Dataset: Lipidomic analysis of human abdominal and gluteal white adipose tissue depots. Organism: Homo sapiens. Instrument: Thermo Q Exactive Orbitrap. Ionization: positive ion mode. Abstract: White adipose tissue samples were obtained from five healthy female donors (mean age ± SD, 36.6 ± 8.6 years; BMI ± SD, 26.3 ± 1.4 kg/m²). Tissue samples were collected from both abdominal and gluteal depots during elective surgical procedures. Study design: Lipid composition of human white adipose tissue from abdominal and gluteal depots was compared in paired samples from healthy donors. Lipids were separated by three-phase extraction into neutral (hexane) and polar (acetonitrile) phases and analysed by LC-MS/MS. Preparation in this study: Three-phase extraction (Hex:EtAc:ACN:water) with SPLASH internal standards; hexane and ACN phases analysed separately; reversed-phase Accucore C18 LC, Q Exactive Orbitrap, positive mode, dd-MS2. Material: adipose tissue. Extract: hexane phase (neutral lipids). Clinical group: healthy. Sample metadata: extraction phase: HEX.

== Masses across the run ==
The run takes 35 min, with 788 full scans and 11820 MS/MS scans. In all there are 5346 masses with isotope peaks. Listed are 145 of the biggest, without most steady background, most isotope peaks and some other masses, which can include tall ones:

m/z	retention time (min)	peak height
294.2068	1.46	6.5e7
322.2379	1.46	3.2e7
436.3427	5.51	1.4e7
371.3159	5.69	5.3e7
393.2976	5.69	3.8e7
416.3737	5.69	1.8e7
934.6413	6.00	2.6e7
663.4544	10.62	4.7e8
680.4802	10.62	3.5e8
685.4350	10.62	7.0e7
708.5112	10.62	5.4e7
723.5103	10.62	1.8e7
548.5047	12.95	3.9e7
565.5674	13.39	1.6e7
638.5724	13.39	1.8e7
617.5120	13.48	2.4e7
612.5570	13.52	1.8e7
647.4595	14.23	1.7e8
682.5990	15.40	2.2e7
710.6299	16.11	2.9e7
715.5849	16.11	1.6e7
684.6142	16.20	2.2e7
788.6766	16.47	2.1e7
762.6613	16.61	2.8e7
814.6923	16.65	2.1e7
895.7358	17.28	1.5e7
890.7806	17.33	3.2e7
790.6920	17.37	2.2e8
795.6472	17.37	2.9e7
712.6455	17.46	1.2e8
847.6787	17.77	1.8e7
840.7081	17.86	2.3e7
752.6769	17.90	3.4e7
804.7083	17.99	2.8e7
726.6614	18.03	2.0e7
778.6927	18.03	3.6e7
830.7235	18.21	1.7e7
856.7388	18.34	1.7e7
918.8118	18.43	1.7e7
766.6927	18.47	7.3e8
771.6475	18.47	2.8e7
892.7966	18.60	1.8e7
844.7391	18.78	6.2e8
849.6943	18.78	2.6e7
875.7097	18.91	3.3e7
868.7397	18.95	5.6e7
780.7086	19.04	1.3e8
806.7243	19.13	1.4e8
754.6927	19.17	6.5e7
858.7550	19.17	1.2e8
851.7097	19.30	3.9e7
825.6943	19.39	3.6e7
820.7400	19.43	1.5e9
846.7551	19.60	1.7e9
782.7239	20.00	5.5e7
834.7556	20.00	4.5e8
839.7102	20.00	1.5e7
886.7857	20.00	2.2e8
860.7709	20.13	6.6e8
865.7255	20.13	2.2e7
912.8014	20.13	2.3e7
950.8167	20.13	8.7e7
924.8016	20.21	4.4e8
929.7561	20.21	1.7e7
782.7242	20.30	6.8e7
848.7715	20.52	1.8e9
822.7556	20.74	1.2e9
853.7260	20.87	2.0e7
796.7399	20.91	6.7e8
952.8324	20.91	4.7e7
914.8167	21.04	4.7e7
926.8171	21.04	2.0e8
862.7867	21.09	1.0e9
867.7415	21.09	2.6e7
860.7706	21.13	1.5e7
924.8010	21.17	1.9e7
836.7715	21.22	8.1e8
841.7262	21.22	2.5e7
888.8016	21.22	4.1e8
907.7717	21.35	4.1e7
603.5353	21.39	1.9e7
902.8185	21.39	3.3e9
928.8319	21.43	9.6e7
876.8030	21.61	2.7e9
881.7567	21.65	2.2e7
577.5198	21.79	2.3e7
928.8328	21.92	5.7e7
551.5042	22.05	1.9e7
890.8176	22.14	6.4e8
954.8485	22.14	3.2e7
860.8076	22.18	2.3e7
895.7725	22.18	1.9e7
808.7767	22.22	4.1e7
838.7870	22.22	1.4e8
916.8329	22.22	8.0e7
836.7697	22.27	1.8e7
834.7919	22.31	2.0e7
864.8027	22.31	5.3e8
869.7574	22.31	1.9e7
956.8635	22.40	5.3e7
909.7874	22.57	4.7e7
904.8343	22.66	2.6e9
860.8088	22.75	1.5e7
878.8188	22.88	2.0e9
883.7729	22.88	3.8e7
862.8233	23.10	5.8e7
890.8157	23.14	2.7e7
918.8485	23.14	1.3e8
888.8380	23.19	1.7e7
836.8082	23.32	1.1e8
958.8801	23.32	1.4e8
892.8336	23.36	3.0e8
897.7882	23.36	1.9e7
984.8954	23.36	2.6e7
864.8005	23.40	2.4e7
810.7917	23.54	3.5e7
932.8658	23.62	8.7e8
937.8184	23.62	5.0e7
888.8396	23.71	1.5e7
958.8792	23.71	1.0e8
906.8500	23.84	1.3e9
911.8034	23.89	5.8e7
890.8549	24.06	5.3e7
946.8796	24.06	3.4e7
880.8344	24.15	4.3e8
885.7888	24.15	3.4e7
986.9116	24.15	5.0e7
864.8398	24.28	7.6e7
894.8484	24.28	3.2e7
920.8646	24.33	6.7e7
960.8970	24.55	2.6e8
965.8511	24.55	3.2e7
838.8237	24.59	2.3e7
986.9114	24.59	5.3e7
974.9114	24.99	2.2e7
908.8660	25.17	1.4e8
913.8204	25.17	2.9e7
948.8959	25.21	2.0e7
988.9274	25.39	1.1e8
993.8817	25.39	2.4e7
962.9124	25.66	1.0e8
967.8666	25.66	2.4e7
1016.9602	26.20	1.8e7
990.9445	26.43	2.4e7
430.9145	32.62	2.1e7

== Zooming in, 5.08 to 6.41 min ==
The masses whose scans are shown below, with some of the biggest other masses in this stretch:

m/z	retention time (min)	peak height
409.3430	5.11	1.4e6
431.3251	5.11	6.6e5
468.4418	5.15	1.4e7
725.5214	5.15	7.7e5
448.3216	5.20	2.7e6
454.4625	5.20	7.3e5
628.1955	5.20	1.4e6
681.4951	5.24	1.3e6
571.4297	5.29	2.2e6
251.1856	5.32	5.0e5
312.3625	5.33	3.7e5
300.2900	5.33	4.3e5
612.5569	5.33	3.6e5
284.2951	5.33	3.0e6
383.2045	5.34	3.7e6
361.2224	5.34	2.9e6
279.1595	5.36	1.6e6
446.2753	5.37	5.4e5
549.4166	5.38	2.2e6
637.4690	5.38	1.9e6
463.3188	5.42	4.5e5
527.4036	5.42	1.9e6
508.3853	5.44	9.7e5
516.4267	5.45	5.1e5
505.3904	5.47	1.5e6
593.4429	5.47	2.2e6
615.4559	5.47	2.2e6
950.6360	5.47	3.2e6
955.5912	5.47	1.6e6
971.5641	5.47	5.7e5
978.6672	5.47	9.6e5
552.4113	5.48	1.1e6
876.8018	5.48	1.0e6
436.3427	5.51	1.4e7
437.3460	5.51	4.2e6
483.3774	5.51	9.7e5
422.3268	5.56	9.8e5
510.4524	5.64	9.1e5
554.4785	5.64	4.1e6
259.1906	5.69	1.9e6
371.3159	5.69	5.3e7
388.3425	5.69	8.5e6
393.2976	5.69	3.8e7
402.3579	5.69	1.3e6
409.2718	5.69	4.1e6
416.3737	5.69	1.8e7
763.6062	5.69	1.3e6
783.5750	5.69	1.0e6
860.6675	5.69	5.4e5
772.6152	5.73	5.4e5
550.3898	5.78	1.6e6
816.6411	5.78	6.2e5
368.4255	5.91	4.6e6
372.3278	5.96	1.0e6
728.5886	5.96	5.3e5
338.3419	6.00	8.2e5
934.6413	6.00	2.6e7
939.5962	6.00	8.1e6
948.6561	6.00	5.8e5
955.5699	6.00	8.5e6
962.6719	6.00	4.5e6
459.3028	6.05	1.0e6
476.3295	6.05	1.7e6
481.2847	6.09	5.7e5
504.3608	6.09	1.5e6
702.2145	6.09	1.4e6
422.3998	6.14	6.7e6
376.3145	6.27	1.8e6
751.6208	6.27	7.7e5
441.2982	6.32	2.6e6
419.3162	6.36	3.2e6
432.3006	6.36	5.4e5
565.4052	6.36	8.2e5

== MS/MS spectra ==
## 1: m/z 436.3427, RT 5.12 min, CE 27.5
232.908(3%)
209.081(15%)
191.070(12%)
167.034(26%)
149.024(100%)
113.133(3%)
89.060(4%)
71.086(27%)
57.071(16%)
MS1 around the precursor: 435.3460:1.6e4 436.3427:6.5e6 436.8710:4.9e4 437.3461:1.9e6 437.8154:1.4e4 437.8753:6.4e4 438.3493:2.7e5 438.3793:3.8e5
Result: Likely formula C26H42O4 ([M+NH4]+, ion C26H46NO4+). Confidence 0.90. Likely class: Benzene and substituted derivatives.
Possible structures for C26H42O4 [M+NH4]+ (probability):
  Dinonyl phthalate, CCCCCCCCCOC(=O)c1ccccc1C(=O)OCCCCCCCCC: 0.11
  Octyl decyl phthalate, CCCCCCCCCCOC(=O)c1ccccc1C(=O)OCCCCCCCC: 0.05
  1-O-heptyl 2-O-undecyl benzene-1,2-dicarboxylate, CCCCCCCCCCCOC(=O)c1ccccc1C(=O)OCCCCCCC: 0.04
  bis(2-ethylheptyl) benzene-1,2-dicarboxylate, CCCCCC(CC)COC(=O)c1ccccc1C(=O)OCC(CC)CCCCC: 0.03
  none of these: 0.77
Peak formulas, by exact mass:
  209.081: C11H13O4+
  191.070: C11H11O3+
  167.034: C8H7O4+
  149.024: C8H5O3+
  71.086: C5H11+
  57.071: C4H9+

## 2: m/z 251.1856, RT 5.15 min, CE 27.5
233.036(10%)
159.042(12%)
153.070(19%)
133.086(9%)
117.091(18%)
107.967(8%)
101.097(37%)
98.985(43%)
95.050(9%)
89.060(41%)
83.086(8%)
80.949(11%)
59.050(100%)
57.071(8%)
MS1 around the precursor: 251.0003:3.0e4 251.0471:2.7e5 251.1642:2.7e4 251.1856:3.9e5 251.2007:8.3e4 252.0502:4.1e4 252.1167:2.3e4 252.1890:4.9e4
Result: Likely formula C12H26O5 ([M+H]+, ion C12H27O5+). Confidence 0.97.
Peak formulas, by exact mass:
  133.086: C6H13O3+
  117.091: C6H13O2+
  101.097: C6H13O+
  95.050: C6H7O+
  89.060: C4H9O2+
  83.086: C6H11+
  59.050: C3H7O+
  57.071: C4H9+

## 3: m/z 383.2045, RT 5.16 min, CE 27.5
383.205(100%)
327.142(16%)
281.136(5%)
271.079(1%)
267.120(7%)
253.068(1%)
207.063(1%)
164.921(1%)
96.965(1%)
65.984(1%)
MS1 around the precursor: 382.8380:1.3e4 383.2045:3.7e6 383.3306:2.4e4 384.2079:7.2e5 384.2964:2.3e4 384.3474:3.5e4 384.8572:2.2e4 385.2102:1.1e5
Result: Likely Tributyl citrate, CCCCOC(=O)CC(O)(CC(=O)OCCCC)C(=O)OCCCC (C18H32O7, [M+Na]+). Confidence 0.88. Likely class: Carboxylic acids and derivatives.
Possible structures for C18H32O7 [M+Na]+ (probability):
  Tributyl citrate, CCCCOC(=O)CC(O)(CC(=O)OCCCC)C(=O)OCCCC: 0.88
  tris(2-methylpropyl) 2-hydroxypropane-1,2,3-tricarboxylate, CC(C)COC(=O)CC(O)(CC(=O)OCC(C)C)C(=O)OCC(C)C: 0.06
  none of these: 0.06
Peak formulas, by exact mass:
  383.205: C18H32NaO7+ precursor
  327.142: C14H24NaO7+ (loss of C4H8)
  281.136: C13H22NaO5+
  207.063: C9H12NaO4+

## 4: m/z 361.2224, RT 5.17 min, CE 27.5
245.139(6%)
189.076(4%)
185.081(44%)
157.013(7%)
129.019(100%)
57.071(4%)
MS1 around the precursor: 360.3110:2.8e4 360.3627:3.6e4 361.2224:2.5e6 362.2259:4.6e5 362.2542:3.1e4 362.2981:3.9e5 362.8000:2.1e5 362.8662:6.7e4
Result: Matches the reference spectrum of Tributyl citrate. Formula C18H32O7, ion [M+H]+, structure CCCCOC(=O)CC(O)(CC(=O)OCCCC)C(=O)OCCCC.
Peak formulas, by exact mass:
  185.081: C9H13O4+
  157.013: C6H5O5+
  129.019: C5H5O4+
  57.071: C4H9+ (piece *CCCC)

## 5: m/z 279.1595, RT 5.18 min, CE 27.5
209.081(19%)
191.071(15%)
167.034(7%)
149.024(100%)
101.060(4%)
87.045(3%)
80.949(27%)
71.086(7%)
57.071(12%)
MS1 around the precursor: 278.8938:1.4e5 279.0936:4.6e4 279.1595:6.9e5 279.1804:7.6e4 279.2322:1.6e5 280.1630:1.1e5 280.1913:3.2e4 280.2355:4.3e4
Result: Likely formula C16H22O4 ([M+H]+, ion C16H23O4+). Confidence 0.97. Likely class: Benzene and substituted derivatives.
Possible structures for C16H22O4 [M+H]+ (probability):
  2-O-pentan-2-yl 1-O-propyl benzene-1,2-dicarboxylate, CCCOC(=O)c1ccccc1C(=O)OC(C)CCC: 0.06
  Dibutyl phthalate, CCCCOC(=O)c1ccccc1C(=O)OCCCC: 0.04
  Diisobutyl phthalate, CC(C)COC(=O)c1ccccc1C(=O)OCC(C)C: 0.03
  none of these: 0.87
Peak formulas, by exact mass:
  209.081: C11H13O4+ (loss of C5H10)
  191.071: C11H11O3+ (loss of C5H12O)
  167.034: C8H7O4+
  149.024: C8H5O3+
  71.086: C5H11+
  57.071: C4H9+

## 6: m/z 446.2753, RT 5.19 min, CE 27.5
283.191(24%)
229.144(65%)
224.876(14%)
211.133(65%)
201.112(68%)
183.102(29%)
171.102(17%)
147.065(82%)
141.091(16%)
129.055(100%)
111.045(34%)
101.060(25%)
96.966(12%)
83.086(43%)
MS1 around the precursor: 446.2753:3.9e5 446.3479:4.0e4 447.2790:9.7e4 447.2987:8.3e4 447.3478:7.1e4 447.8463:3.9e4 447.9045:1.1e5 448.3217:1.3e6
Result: Likely formula C22H36O8 ([M+NH4]+, ion C22H40NO8+). Confidence 0.91.
Possible structures for C22H36O8 [M+NH4]+ (probability):
  O=C1CCCCC(=O)OCCCCOC(=O)CCCCC(=O)OCCCCCCO1 (in silico): 0.09
  CC1(C)COC(=O)CCCCC(=O)OCC(C)(C)COC(=O)CCCCC(=O)OC1: 0.04
  O=C1CCCCCCC(=O)OCCCCOC(=O)CCCCC(=O)OCCCCO1 (in silico): 0.03
  none of these: 0.84
Peak formulas, by exact mass:
  283.191: C16H27O4+
  229.144: C12H21O4+
  211.133: C12H19O3+
  201.112: C10H17O4+
  183.102: C10H15O3+
  171.102: C9H15O3+
  147.065: C6H11O4+
  141.091: C8H13O2+
  129.055: C6H9O3+
  111.045: C6H7O2+
  101.060: C5H9O2+
  83.086: C6H11+

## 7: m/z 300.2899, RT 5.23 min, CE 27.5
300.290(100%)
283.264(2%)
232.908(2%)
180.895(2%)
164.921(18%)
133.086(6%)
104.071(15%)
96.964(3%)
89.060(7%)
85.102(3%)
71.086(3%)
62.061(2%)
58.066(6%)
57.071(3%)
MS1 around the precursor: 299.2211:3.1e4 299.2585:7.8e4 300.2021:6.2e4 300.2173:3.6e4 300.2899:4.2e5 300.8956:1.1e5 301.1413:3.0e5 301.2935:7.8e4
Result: The ion is C18H38NO2+. Confidence 0.99.
Peak formulas, by exact mass:
  300.290: C18H38NO2+ precursor
  283.264: C18H35O2+ (loss of NH3)
  104.071: C4H10NO2+
  85.102: C6H13+
  71.086: C5H11+
  62.061: C2H8NO+
  58.066: C3H8N+
  57.071: C4H9+

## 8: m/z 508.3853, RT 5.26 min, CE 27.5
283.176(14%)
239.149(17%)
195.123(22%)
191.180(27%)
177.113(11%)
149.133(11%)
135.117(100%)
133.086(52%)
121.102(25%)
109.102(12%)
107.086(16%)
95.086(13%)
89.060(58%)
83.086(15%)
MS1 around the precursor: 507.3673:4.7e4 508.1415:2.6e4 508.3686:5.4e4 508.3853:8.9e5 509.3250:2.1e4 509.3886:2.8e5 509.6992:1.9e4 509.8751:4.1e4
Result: Likely formula C26H50O8 ([M+NH4]+, ion C26H54NO8+). Confidence 0.78.
Peak formulas, by exact mass:
  283.176: C12H27O7+
  239.149: C10H23O6+
  195.123: C8H19O5+
  191.180: C14H23+
  177.113: C8H17O4+
  133.086: C6H13O3+
  109.102: C8H13+
  107.086: C8H11+
  95.086: C7H11+
  89.060: C4H9O2+
  83.086: C6H11+

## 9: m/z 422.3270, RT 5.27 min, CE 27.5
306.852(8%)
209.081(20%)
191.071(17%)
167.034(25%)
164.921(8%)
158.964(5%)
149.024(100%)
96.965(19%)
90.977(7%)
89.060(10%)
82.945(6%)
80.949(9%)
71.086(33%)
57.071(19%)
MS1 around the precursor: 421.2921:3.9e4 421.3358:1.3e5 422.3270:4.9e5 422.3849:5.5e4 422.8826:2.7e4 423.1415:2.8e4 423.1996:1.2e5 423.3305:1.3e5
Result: Likely formula C25H40O4 ([M+NH4]+, ion C25H44NO4+). Confidence 0.98. Likely class: Benzene and substituted derivatives.
Possible structures for C25H40O4 [M+NH4]+ (probability):
  1-O-propyl 4-O-tetradecyl benzene-1,4-dicarboxylate, CCCCCCCCCCCCCCOC(=O)c1ccc(C(=O)OCCC)cc1: 0.19
  none of these: 0.81
Peak formulas, by exact mass:
  209.081: C11H13O4+
  191.071: C11H11O3+
  167.034: C8H7O4+
  149.024: C8H5O3+
  71.086: C5H11+
  57.071: C4H9+

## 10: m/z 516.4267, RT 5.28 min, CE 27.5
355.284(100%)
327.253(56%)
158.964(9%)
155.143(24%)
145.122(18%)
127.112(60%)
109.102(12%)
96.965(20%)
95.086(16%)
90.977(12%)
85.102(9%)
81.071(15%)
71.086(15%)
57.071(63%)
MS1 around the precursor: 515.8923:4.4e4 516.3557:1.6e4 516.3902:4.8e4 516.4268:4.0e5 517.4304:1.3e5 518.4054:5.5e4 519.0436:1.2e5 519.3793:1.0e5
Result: The ion is C29H58NO6+. Confidence 1.00. Likely class: Glycerolipids.
Peak formulas, by exact mass:
  327.253: C19H35O4+
  155.143: C10H19O+
  145.122: C8H17O2+
  127.112: C8H15O+
  109.102: C8H13+
  95.086: C7H11+
  85.102: C6H13+
  81.071: C6H9+
  71.086: C5H11+
  57.071: C4H9+

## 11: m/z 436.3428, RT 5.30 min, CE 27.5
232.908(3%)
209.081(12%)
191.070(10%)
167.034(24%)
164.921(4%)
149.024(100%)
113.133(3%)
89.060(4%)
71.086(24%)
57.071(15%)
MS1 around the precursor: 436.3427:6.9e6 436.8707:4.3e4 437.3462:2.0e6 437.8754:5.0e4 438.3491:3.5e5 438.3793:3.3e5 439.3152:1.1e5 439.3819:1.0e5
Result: Likely formula C26H42O4 ([M+NH4]+, ion C26H46NO4+). Confidence 0.91. Likely class: Benzene and substituted derivatives.
Possible structures for C26H42O4 [M+NH4]+ (probability):
  Dinonyl phthalate, CCCCCCCCCOC(=O)c1ccccc1C(=O)OCCCCCCCCC: 0.11
  Octyl decyl phthalate, CCCCCCCCCCOC(=O)c1ccccc1C(=O)OCCCCCCCC: 0.05
  1-O-heptyl 2-O-undecyl benzene-1,2-dicarboxylate, CCCCCCCCCCCOC(=O)c1ccccc1C(=O)OCCCCCCC: 0.04
  bis(2-ethylheptyl) benzene-1,2-dicarboxylate, CCCCCC(CC)COC(=O)c1ccccc1C(=O)OCC(CC)CCCCC: 0.03
  none of these: 0.77
Peak formulas, by exact mass:
  209.081: C11H13O4+
  191.070: C11H11O3+
  167.034: C8H7O4+
  149.024: C8H5O3+
  71.086: C5H11+
  57.071: C4H9+

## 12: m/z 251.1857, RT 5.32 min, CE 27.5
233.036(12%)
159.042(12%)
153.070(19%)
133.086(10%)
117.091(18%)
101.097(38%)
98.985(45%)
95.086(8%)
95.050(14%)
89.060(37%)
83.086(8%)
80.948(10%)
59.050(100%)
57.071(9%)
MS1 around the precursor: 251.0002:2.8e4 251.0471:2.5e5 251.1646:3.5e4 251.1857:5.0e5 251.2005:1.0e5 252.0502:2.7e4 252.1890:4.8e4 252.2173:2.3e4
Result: Likely formula C12H26O5 ([M+H]+, ion C12H27O5+). Confidence 0.97.
Peak formulas, by exact mass:
  133.086: C6H13O3+
  117.091: C6H13O2+
  101.097: C6H13O+
  95.086: C7H11+
  95.050: C6H7O+
  89.060: C4H9O2+
  83.086: C6H11+
  59.050: C3H7O+
  57.071: C4H9+

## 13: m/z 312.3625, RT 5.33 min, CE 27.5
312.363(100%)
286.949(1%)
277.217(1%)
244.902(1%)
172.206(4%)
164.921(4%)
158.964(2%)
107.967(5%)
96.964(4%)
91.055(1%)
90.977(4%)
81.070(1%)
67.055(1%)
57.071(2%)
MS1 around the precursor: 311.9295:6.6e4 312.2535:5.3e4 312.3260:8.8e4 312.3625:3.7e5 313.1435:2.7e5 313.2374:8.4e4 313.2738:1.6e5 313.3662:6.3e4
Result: Tentative composition C21H46N+. The call may need more than this one scan.

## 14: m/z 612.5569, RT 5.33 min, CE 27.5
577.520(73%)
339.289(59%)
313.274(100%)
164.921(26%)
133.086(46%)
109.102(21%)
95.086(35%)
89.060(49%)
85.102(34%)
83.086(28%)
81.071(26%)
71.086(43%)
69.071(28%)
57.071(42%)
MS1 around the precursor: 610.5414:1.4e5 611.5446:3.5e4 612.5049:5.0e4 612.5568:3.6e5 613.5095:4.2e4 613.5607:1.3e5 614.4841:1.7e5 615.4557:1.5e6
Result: The fragments point to diacylglycerol: DG 16:0_18:1, C37H70O5, [M+NH4]+.
Peak formulas, by exact mass:
  577.520: C37H69O4+ (loss of H2O + NH3)
  109.102: C8H13+
  95.086: C7H11+
  85.102: C6H13+
  83.086: C6H11+
  81.071: C6H9+
  71.086: C5H11+
  69.071: C5H9+
  57.071: C4H9+

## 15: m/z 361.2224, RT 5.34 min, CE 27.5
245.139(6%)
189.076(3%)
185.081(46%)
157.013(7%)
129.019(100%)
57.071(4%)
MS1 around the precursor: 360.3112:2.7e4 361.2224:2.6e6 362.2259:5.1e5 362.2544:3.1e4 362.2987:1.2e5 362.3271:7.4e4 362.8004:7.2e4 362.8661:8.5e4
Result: [M+H]+, C18H32O7, O(CCCC)C(=O)C(O)(CC(=O)OCCCC)CC(=O)OCCCC, Tributyl citrate [level 2].
Peak formulas, by exact mass:
  185.081: C9H13O4+
  157.013: C6H5O5+
  129.019: C5H5O4+
  57.071: C4H9+ (piece *CCCC)

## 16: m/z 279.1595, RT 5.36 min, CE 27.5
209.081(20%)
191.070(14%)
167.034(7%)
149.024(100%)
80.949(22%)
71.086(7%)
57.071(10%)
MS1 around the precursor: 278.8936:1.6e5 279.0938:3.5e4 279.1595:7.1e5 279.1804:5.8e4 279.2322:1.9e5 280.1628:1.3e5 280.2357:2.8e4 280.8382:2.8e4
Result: Likely formula C16H22O4 ([M+H]+, ion C16H23O4+). Confidence 0.96. Likely class: Benzene and substituted derivatives.
Possible structures for C16H22O4 [M+H]+ (probability):
  2-O-pentan-2-yl 1-O-propyl benzene-1,2-dicarboxylate, CCCOC(=O)c1ccccc1C(=O)OC(C)CCC: 0.06
  Dibutyl phthalate, CCCCOC(=O)c1ccccc1C(=O)OCCCC: 0.04
  Diisobutyl phthalate, CC(C)COC(=O)c1ccccc1C(=O)OCC(C)C: 0.03
  none of these: 0.87
Peak formulas, by exact mass:
  209.081: C11H13O4+ (loss of C5H10)
  191.070: C11H11O3+ (loss of C5H12O)
  167.034: C8H7O4+
  149.024: C8H5O3+
  71.086: C5H11+
  57.071: C4H9+

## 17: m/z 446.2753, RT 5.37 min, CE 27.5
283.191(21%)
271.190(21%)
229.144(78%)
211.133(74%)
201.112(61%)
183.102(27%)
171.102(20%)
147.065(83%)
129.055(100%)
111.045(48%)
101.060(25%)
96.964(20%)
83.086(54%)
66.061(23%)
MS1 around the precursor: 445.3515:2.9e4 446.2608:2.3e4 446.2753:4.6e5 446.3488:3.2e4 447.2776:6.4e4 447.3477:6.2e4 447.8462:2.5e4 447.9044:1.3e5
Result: Likely formula C22H36O8 ([M+NH4]+, ion C22H40NO8+). Confidence 0.91.
Possible structures for C22H36O8 [M+NH4]+ (probability):
  O=C1CCCCC(=O)OCCCCOC(=O)CCCCC(=O)OCCCCCCO1 (in silico): 0.09
  CC1(C)COC(=O)CCCCC(=O)OCC(C)(C)COC(=O)CCCCC(=O)OC1: 0.04
  O=C1CCCCCCC(=O)OCCCCOC(=O)CCCCC(=O)OCCCCO1 (in silico): 0.03
  none of these: 0.84
Peak formulas, by exact mass:
  283.191: C16H27O4+
  229.144: C12H21O4+
  211.133: C12H19O3+
  201.112: C10H17O4+
  183.102: C10H15O3+
  171.102: C9H15O3+
  147.065: C6H11O4+
  129.055: C6H9O3+
  111.045: C6H7O2+
  101.060: C5H9O2+
  83.086: C6H11+

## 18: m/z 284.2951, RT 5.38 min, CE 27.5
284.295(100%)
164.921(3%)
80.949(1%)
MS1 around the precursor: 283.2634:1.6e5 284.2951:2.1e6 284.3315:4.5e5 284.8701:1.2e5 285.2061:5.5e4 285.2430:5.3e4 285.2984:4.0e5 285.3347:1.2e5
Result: Tentative composition C18H38NO+. This scan alone may not settle the call.

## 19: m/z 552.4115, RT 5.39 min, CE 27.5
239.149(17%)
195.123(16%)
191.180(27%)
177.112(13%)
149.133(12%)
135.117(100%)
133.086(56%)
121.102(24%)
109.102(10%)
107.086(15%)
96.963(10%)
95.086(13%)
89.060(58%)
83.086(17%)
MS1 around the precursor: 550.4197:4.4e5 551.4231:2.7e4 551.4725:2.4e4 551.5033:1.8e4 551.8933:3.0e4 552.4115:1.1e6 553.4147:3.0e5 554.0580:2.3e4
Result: Tentative composition C28H58NO9+. Confidence 0.64.
Peak formulas, by exact mass:
  239.149: C10H23O6+
  195.123: C8H19O5+
  191.180: C14H23+
  177.112: C8H17O4+
  133.086: C6H13O3+
  109.102: C8H13+
  107.086: C8H11+
  95.086: C7H11+
  89.060: C4H9O2+
  83.086: C6H11+

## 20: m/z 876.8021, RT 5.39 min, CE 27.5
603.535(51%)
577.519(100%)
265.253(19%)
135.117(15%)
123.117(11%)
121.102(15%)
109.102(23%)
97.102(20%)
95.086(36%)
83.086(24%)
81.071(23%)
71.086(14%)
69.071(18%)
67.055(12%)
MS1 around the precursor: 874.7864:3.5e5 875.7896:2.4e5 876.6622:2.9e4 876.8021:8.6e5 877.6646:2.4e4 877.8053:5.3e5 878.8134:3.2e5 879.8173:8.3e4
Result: Level 3: TG 52:2 | C55H102O6 | [M+NH4]+.
Peak formulas, by exact mass:
  109.102: C8H13+
  97.102: C7H13+
  95.086: C7H11+
  83.086: C6H11+
  81.071: C6H9+
  71.086: C5H11+
  69.071: C5H9+
  67.055: C5H7+

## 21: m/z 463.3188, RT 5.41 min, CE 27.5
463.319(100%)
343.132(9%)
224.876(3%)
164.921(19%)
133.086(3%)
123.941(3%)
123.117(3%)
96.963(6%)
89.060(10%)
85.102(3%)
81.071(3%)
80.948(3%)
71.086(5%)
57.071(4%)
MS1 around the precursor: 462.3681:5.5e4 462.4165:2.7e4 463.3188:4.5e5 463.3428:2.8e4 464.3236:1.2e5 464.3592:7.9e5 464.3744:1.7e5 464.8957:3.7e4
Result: Fragments with one fitting formula: 133.086 C6H13O3+, 89.060 C4H9O2+, 85.102 C6H13+, 81.071 C6H9+, 71.086 C5H11+. Possible markers: 133.086 (polyethylene glycol unit), 89.060 (polyethylene glycol unit). No formula scored well. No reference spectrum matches.

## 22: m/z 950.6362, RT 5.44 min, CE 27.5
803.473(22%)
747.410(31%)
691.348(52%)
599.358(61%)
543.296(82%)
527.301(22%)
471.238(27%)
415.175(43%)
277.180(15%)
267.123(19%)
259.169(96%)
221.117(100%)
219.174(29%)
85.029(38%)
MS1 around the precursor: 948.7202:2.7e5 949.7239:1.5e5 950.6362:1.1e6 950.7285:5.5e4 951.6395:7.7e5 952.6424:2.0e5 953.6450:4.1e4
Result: Fragments with one fitting formula: 85.029 C4H5O2+. No formula scored well. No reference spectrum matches.

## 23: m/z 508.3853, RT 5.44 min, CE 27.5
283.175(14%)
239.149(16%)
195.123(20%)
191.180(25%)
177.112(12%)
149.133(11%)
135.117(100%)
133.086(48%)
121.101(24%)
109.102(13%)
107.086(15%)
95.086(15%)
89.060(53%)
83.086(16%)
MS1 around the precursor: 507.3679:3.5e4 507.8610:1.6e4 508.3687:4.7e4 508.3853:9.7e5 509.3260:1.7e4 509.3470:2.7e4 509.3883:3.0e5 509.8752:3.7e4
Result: Likely formula C26H50O8 ([M+NH4]+, ion C26H54NO8+). Confidence 0.78.
Peak formulas, by exact mass:
  239.149: C10H23O6+
  195.123: C8H19O5+
  191.180: C14H23+
  177.112: C8H17O4+
  133.086: C6H13O3+
  109.102: C8H13+
  107.086: C8H11+
  95.086: C7H11+
  89.060: C4H9O2+
  83.086: C6H11+

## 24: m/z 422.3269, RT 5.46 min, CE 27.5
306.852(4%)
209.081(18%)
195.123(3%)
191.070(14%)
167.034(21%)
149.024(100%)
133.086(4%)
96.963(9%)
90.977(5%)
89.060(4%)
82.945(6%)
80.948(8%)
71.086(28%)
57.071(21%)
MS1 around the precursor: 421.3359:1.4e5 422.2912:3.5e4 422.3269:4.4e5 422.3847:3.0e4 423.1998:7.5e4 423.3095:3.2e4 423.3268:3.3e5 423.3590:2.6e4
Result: Fragments with one fitting formula: 71.086 C5H11+, 57.071 C4H9+. No formula scored well. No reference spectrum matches.

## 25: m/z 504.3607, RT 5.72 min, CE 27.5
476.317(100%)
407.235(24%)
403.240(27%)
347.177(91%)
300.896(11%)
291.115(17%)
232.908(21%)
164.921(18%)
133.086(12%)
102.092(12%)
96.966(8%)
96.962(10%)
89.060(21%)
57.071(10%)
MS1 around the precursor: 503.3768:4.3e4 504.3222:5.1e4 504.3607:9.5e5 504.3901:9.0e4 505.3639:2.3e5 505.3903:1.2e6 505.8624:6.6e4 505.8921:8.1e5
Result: Fragments with one fitting formula: 133.086 C6H13O3+, 102.092 C5H12NO+, 89.060 C4H9O2+, 57.071 C4H9+. Possible markers: 89.060 (polyethylene glycol unit). No formula scored well. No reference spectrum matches.

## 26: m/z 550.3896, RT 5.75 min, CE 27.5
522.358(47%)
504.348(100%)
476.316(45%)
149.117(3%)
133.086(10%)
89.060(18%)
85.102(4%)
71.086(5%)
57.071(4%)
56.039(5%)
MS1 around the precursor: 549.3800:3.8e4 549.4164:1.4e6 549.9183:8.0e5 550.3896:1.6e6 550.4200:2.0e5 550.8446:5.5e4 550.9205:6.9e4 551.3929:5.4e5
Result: Fragments with one fitting formula: 133.086 C6H13O3+, 89.060 C4H9O2+. Possible markers: 89.060 (polyethylene glycol unit). No formula scored well. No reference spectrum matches.

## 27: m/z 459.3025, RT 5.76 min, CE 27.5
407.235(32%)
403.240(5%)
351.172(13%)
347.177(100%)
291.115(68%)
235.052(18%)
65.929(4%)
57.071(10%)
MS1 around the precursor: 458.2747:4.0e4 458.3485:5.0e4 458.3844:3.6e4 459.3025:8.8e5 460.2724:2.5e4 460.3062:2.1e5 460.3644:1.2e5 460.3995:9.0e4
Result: Tentative composition C28H44O3P+.

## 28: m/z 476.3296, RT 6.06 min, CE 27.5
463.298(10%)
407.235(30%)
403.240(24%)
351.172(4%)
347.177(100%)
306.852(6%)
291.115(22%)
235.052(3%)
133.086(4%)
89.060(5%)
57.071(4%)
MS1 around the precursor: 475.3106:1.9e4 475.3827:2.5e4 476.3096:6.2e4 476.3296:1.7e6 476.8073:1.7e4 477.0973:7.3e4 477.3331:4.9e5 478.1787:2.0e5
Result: This mass peaks at the same time as that of scan 27, and the two masses fit one molecule, C28H43O3P, as [M+H]+ there and [M+NH4]+ here. Tentatively bis(2,4-ditert-butylphenyl) hydrogen phosphite, CC(C)(C)c1ccc(OP(O)Oc2ccc(C(C)(C)C)cc2C(C)(C)C)c(C(C)(C)C)c1 (C28H43O3P, [M+NH4]+). Confidence 0.57. Likely class: Benzene and substituted derivatives.
Possible structures for C28H43O3P [M+NH4]+ (probability):
  bis(2,4-ditert-butylphenyl) hydrogen phosphite, CC(C)(C)c1ccc(OP(O)Oc2ccc(C(C)(C)C)cc2C(C)(C)C)c(C(C)(C)C)c1: 0.57
  none of these: 0.43
Peak formulas, by exact mass:
  403.240: C24H36O3P+ (loss of C4H11N)
  347.177: C20H28O3P+
  291.115: C16H20O3P+
  57.071: C4H9+

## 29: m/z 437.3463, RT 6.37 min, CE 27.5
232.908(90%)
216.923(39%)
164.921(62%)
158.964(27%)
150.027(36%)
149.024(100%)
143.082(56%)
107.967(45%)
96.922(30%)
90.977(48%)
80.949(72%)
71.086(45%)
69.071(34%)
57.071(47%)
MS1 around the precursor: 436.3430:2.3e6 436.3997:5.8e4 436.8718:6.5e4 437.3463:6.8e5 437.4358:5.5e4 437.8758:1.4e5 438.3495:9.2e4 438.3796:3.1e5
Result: The ion is C26H46NO4+. What was isolated is the M+1 isotope of that ion.

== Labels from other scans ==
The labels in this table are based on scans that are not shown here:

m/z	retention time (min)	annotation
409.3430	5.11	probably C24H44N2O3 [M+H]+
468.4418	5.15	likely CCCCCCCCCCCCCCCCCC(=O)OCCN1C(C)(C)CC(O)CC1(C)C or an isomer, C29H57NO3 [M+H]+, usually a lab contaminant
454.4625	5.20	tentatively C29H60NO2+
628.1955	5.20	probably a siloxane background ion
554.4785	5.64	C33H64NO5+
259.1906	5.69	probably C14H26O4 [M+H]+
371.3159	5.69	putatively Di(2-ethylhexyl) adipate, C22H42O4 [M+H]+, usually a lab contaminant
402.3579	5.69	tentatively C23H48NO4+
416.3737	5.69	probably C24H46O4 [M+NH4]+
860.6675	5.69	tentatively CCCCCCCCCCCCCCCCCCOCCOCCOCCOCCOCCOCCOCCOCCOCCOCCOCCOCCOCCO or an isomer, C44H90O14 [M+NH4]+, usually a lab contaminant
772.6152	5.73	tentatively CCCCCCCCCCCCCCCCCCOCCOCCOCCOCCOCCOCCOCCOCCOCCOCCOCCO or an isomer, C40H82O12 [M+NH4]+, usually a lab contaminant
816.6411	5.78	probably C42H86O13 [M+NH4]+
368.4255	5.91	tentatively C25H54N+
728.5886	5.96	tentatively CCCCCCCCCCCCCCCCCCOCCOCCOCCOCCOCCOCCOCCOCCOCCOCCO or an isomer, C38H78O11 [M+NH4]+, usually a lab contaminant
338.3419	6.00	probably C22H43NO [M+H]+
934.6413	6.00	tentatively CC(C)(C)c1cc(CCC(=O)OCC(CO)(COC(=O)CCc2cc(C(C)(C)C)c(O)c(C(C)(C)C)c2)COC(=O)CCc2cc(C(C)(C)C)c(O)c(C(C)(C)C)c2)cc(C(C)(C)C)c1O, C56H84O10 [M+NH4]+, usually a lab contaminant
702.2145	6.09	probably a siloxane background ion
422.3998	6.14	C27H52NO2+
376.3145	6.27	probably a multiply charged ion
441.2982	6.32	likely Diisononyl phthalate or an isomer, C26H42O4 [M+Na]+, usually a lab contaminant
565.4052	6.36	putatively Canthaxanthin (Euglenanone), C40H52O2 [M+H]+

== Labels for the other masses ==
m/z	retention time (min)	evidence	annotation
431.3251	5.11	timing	probably [M+Na]+ of the molecule that gives 409.3430 (C24H44N2O3)
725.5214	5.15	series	likely an ethoxylated polymer, one of a series 44.026 Da apart in neutral mass
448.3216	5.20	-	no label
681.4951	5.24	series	likely an ethoxylated polymer, one of a series 44.026 Da apart in neutral mass
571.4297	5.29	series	likely an ethoxylated polymer, one of a series 44.026 Da apart in neutral mass
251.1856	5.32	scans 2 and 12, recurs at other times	probably C12H26O5 [M+H]+ (perhaps background, or a peak's tail)
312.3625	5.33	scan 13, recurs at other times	tentatively C21H46N+ (perhaps background, or a peak's tail)
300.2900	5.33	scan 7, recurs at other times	C18H38NO2+ (perhaps background, or a peak's tail)
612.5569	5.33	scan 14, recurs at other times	DG 16:0_18:1, C37H70O5 [M+NH4]+ (perhaps background, or a peak's tail)
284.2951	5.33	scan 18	tentatively C18H38NO+
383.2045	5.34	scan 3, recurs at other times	likely Tributyl citrate, C18H32O7 [M+Na]+, usually a lab contaminant (perhaps background, or a peak's tail)
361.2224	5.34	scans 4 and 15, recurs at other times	putatively Tributyl citrate, C18H32O7 [M+H]+, usually a lab contaminant (perhaps background, or a peak's tail)
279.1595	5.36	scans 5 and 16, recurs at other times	probably C16H22O4 [M+H]+ (perhaps background, or a peak's tail)
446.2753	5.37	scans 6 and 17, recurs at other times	probably C22H36O8 [M+NH4]+ (perhaps background, or a peak's tail)
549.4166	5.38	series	likely an ethoxylated polymer, one of a series 44.026 Da apart in neutral mass
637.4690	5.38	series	likely an ethoxylated polymer, one of a series 44.026 Da apart in neutral mass
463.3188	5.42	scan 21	no label
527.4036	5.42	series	likely an ethoxylated polymer, one of a series 44.026 Da apart in neutral mass
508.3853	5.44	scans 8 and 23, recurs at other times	probably C26H50O8 [M+NH4]+ (perhaps background, or a peak's tail)
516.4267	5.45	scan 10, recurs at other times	C29H58NO6+ (perhaps background, or a peak's tail)
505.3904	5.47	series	likely an ethoxylated polymer, one of a series 44.026 Da apart in neutral mass
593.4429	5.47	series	likely an ethoxylated polymer, one of a series 44.026 Da apart in neutral mass
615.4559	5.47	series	likely an ethoxylated polymer, one of a series 44.026 Da apart in neutral mass
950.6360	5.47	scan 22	no label
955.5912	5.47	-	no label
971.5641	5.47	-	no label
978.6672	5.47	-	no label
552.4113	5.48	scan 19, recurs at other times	tentatively C28H58NO9+ (perhaps background, or a peak's tail)
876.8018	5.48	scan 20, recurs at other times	TG 52:2, C55H102O6 [M+NH4]+ (perhaps background, or a peak's tail)
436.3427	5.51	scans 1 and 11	probably C26H42O4 [M+NH4]+
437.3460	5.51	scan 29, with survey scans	probably an isotope peak of 436.3427
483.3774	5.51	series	likely an ethoxylated polymer, one of a series 44.026 Da apart in neutral mass
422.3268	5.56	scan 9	probably C25H40O4 [M+NH4]+
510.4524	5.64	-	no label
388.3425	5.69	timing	probably [M+NH4]+ of the molecule that gives 371.3159 (putatively Di(2-ethylhexyl) adipate), usually a lab contaminant
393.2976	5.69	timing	probably [M+Na]+ of the molecule that gives 371.3159 (putatively Di(2-ethylhexyl) adipate), usually a lab contaminant
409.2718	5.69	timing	probably [M+K]+ of the molecule that gives 371.3159 (putatively Di(2-ethylhexyl) adipate), usually a lab contaminant
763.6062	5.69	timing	probably [2M+Na]+ of the molecule that gives 371.3159 (putatively Di(2-ethylhexyl) adipate), usually a lab contaminant
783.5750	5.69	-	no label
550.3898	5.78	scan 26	no label
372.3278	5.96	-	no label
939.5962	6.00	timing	probably [M+Na]+ of the molecule that gives 934.6413 (C56H84O10), usually a lab contaminant
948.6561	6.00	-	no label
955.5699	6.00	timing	probably [M+K]+ of the molecule that gives 934.6413 (C56H84O10), usually a lab contaminant
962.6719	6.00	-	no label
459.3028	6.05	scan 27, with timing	probably [M+H]+ of the molecule that gives 476.3295 (C28H43O3P), usually a lab contaminant
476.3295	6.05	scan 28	tentatively bis(2,4-ditert-butylphenyl) hydrogen phosphite, C28H43O3P [M+NH4]+, usually a lab contaminant
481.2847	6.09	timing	probably [M+Na]+ of the molecule that gives 476.3295 (C28H43O3P), usually a lab contaminant
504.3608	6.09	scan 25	no label
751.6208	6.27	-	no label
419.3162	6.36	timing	probably [M+H]+ of the molecule that gives 441.2982 (likely Diisononyl phthalate or an isomer), usually a lab contaminant
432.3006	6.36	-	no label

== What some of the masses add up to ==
- At 5.11 min, 2 masses probably come from one molecule, C24H44N2O3: 409.3430 [M+H]+ and 431.3251 [M+Na]+.
- At 5.69 min, 5 masses probably come from one molecule, putatively Di(2-ethylhexyl) adipate (C22H42O4), usually a lab contaminant: 371.3159 [M+H]+, 393.2976 [M+Na]+, 388.3425 [M+NH4]+, 409.2718 [M+K]+ and 763.6062 [2M+Na]+.
- At 6.00 min, 3 masses probably come from one molecule, tentatively CC(C)(C)c1cc(CCC(=O)OCC(CO)(COC(=O)CCc2cc(C(C)(C)C)c(O)c(C(C)(C)C)c2)COC(=O)CCc2cc(C(C)(C)C)c(O)c(C(C)(C)C)c2)cc(C(C)(C)C)c1O (C56H84O10), usually a lab contaminant: 934.6413 [M+NH4]+, 939.5962 [M+Na]+ and 955.5699 [M+K]+.
- At 6.05 min, 3 masses probably come from one molecule, tentatively bis(2,4-ditert-butylphenyl) hydrogen phosphite (C28H43O3P), usually a lab contaminant: 476.3295 [M+NH4]+, 459.3028 [M+H]+ and 481.2847 [M+Na]+.
- At 6.32 min, 2 masses probably come from one molecule, likely Diisononyl phthalate or an isomer (C26H42O4), usually a lab contaminant: 441.2982 [M+Na]+ and 419.3162 [M+H]+.